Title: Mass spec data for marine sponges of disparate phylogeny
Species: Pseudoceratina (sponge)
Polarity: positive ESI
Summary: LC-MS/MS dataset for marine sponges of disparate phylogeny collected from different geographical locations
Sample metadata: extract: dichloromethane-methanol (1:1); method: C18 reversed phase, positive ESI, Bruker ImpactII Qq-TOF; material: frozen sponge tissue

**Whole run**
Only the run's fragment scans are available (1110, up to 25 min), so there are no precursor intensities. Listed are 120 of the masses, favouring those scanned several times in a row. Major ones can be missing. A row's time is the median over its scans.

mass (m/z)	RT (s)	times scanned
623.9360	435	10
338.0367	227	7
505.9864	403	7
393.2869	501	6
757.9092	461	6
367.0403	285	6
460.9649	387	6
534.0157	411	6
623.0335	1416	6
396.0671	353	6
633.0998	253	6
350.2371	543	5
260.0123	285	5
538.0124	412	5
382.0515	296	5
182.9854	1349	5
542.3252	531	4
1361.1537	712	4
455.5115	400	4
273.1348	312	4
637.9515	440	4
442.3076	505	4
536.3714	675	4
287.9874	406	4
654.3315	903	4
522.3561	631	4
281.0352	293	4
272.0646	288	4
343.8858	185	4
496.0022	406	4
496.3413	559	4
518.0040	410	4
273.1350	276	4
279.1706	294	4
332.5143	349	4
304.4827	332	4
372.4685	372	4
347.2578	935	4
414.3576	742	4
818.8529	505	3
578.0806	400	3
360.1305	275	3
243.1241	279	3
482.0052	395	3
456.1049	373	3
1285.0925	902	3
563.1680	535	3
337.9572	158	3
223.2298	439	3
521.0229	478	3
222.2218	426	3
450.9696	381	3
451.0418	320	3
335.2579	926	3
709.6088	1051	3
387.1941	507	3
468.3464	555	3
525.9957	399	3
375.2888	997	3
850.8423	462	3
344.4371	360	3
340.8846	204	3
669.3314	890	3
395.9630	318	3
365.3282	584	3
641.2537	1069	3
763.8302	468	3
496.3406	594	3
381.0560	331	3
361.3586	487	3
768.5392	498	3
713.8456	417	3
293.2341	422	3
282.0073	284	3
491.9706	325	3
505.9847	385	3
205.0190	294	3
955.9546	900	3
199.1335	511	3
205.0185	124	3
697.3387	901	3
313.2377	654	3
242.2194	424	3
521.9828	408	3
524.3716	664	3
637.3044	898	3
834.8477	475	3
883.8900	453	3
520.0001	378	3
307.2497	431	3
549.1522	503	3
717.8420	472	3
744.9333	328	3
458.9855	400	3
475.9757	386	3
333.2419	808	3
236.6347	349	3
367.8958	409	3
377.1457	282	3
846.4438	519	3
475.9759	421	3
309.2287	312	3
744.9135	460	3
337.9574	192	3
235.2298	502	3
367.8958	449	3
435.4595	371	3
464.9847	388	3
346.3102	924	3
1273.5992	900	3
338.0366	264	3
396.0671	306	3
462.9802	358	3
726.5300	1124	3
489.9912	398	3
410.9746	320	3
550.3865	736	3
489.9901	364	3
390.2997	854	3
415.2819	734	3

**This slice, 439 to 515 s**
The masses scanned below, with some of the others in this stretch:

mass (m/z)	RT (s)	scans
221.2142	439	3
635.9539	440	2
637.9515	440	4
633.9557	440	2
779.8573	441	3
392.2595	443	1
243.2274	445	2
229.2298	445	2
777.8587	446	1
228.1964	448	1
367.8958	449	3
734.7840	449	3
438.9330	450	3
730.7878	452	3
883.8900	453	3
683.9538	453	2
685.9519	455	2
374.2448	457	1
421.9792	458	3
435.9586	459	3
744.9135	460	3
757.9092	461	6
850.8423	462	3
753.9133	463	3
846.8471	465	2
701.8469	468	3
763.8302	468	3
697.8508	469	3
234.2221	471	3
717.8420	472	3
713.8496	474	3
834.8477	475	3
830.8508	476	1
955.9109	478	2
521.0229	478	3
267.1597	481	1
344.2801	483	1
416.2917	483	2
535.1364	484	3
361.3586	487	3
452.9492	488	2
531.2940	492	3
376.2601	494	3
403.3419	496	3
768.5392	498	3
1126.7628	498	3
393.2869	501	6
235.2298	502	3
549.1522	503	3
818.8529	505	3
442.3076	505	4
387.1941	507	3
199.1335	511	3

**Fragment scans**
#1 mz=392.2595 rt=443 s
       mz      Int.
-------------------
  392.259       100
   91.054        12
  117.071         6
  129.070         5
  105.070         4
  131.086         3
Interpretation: Ion formula C26H34NO2+; adduct and structure open.

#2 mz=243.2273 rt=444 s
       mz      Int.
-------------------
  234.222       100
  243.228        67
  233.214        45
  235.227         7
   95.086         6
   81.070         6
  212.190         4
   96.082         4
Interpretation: Unknown.

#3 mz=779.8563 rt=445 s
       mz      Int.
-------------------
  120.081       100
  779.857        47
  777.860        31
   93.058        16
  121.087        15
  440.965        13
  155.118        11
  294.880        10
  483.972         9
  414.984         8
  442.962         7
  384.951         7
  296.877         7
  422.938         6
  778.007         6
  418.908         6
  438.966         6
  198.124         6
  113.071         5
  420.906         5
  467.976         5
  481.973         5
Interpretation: Small ions: 120.081 C8H10N+, 113.071 C5H9N2O+. Commonly read as 120.081 (phenylalanine immonium), though other structures fit.

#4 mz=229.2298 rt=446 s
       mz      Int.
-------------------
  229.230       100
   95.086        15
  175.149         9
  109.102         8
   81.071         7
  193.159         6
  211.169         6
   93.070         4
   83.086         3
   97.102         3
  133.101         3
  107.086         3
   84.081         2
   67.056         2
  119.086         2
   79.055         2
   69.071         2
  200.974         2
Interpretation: Small ions: 97.102 C7H13+, 84.081 C5H10N+, 83.086 C6H11+, 69.071 C5H9+. Commonly read as 84.081 (lysine or pipecolate immonium), though other structures fit.

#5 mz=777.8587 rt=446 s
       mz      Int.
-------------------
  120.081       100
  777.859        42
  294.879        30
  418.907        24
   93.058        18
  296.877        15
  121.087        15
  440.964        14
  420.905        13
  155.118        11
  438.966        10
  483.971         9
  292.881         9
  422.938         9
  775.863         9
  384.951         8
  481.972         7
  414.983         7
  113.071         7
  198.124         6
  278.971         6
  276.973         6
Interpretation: Small ions: 120.081 C8H10N+, 113.071 C5H9N2O+. Commonly read as 120.081 (phenylalanine immonium), though other structures fit.

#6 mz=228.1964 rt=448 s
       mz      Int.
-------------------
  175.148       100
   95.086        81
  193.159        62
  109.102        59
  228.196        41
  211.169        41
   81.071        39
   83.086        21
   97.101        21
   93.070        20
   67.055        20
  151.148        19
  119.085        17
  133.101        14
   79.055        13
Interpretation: Ion formula C13H26NO2+; adduct and structure open.

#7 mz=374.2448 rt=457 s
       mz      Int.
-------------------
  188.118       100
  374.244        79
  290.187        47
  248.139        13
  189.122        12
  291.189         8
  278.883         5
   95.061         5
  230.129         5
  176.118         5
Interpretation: Candidate ion formulas, none certain: C21H32N3O3+, score 0.44.

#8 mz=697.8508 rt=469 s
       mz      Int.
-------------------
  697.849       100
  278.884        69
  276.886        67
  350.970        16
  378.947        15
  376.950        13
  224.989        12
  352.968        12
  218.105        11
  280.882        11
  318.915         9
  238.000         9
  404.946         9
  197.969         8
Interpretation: Likely inorganic or metal-containing ion.

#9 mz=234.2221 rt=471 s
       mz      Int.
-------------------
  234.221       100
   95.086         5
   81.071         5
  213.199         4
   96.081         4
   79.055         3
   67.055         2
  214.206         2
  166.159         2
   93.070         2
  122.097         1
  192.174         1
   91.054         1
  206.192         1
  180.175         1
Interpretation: Mass differences fit C2H4 to 206.192, C3H6 to 192.174, C5H8 to 166.159. C16H28N+; most likely C16H27N as [M+H]+. No structure assigned.

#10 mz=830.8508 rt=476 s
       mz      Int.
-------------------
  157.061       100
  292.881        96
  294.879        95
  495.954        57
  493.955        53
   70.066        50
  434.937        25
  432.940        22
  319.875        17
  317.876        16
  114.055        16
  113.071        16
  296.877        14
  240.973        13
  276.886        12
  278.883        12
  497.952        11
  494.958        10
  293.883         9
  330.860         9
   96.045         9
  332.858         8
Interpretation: Small ions: 114.055 C5H8NO2+, 113.071 C5H9N2O+, 70.066 C4H8N+. Commonly read as 70.066 (proline immonium), though other structures fit.

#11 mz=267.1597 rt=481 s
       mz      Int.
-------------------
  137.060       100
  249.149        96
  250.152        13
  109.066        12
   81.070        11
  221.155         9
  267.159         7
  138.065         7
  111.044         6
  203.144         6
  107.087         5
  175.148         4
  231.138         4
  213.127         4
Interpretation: Ion formula C15H23O4+; adduct and structure open.

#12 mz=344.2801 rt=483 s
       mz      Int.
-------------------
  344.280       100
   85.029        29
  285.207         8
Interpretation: Mass differences fit C3H9N to 285.207. Ion formula C19H38NO4+; adduct and structure open. Likely class: Fatty Acyls.

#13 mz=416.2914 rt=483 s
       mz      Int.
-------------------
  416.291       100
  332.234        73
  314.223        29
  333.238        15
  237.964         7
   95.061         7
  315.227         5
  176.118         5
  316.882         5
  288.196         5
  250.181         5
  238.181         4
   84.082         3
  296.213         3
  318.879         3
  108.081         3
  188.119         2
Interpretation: Small ions: 95.061 C5H7N2+. Candidate ion formulas, none certain: C24H38N3O3+, score 0.18.

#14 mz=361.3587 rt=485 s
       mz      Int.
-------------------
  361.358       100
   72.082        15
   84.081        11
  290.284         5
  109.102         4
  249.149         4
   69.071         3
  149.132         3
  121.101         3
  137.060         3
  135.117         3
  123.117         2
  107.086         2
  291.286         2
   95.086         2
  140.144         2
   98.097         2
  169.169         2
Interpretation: C24H45N2+; most likely C24H44N2 as [M+H]+. No structure assigned.

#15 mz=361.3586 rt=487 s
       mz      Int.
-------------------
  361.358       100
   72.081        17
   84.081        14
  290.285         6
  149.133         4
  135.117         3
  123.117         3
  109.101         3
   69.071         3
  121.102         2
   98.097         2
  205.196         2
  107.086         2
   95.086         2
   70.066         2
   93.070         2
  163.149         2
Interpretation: C24H45N2+; most likely C24H44N2 as [M+H]+. No structure assigned.

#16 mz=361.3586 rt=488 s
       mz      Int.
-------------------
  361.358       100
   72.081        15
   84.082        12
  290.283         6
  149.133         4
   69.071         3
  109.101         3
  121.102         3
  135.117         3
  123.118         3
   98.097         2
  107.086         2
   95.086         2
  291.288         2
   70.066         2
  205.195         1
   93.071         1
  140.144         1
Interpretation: C24H45N2+; most likely C24H44N2 as [M+H]+. No structure assigned.

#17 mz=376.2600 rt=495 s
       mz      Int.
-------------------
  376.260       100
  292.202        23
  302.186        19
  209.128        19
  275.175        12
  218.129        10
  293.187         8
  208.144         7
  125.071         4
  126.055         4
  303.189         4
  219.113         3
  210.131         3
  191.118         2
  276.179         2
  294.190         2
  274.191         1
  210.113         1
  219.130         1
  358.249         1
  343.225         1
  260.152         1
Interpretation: Likely CC(C)(C)C(=O)Nc1cc(NC(=O)C(C)(C)C)cc(NC(=O)C(C)(C)C)c1 (C21H33N3O3, [M+H]+). Likely class: Benzene and substituted derivatives.
Possible structures for C21H33N3O3 [M+H]+ (probability):
CC(C)(C)C(=O)Nc1cc(NC(=O)C(C)(C)C)cc(NC(=O)C(C)(C)C)c1: 71%
other: 29%

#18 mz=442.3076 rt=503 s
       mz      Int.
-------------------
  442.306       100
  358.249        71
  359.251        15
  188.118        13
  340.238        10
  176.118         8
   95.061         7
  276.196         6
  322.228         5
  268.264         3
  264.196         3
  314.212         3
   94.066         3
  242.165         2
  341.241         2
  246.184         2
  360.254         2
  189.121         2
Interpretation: C26H40N3O3+; most likely C26H39N3O3 as [M+H]+. No structure assigned.

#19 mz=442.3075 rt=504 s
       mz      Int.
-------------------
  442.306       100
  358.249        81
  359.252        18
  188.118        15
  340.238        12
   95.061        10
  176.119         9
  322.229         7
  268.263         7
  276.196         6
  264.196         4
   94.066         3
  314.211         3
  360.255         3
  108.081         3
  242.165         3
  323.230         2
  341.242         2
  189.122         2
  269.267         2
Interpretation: C26H40N3O3+; most likely C26H39N3O3 as [M+H]+. No structure assigned.

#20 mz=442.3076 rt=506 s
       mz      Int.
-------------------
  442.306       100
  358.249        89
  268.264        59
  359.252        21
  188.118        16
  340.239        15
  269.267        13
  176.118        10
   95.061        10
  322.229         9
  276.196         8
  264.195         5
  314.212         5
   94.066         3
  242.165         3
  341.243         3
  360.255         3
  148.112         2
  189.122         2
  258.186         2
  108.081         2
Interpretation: Ion formula C26H40N3O3+; adduct and structure open.

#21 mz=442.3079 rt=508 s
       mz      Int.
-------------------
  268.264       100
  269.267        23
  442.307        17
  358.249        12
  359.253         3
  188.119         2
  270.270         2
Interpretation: Ion formula C26H40N3O3+; adduct and structure open.

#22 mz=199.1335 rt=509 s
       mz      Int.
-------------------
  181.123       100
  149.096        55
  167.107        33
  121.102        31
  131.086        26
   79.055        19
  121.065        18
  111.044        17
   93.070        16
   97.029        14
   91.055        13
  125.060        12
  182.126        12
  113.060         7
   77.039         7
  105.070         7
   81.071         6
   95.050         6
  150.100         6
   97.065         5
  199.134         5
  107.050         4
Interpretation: Ion formula C11H19O3+; adduct and structure open.

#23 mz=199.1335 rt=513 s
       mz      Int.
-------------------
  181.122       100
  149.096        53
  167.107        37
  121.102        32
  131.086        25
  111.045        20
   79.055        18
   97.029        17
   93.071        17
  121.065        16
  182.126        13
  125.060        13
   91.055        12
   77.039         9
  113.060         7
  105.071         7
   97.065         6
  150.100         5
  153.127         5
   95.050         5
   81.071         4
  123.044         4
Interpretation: Ion formula C11H19O3+; adduct and structure open.

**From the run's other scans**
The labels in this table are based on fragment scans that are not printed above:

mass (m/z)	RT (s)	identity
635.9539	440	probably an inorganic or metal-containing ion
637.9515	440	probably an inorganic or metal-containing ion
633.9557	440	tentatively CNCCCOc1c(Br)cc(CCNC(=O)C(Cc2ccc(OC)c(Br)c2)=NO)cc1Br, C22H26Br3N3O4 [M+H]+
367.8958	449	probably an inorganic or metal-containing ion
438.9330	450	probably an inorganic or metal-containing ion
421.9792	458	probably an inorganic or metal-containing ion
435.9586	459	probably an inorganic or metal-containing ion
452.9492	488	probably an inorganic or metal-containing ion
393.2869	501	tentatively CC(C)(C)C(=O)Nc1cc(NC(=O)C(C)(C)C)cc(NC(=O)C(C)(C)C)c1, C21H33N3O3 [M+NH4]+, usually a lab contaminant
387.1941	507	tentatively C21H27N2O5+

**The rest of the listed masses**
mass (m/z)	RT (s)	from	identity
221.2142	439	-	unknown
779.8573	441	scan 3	unknown
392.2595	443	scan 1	C26H34NO2+
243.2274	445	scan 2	unknown
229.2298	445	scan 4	unknown
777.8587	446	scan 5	unknown
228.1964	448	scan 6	C13H26NO2+
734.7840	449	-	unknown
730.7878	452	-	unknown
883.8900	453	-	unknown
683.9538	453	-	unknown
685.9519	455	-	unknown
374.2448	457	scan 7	unknown
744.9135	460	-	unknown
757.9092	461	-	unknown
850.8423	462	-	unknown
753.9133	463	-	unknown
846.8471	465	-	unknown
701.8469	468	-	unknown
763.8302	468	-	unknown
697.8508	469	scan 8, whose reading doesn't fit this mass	unknown
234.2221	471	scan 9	probably C16H27N [M+H]+
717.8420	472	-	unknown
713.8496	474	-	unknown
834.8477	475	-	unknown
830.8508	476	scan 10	unknown
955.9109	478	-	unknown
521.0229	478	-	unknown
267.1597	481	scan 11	C15H23O4+
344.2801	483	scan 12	C19H38NO4+
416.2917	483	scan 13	unknown
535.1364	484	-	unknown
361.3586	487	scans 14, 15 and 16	probably C24H44N2 [M+H]+
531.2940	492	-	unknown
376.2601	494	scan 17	likely CC(C)(C)C(=O)Nc1cc(NC(=O)C(C)(C)C)cc(NC(=O)C(C)(C)C)c1, C21H33N3O3 [M+H]+, usually a lab contaminant
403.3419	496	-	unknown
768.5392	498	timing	probably [2M+NH4]+ of the molecule that gives 376.2601 (C21H33N3O3), usually a lab contaminant
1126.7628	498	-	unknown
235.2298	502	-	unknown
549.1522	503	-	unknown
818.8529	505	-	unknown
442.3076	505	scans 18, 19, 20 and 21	probably C26H39N3O3 [M+H]+
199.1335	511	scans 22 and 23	C11H19O3+

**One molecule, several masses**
- At 494 s, 2 masses probably come from one molecule, likely CC(C)(C)C(=O)Nc1cc(NC(=O)C(C)(C)C)cc(NC(=O)C(C)(C)C)c1 (C21H33N3O3), usually a lab contaminant: 376.2601 [M+H]+ and 768.5392 [2M+NH4]+.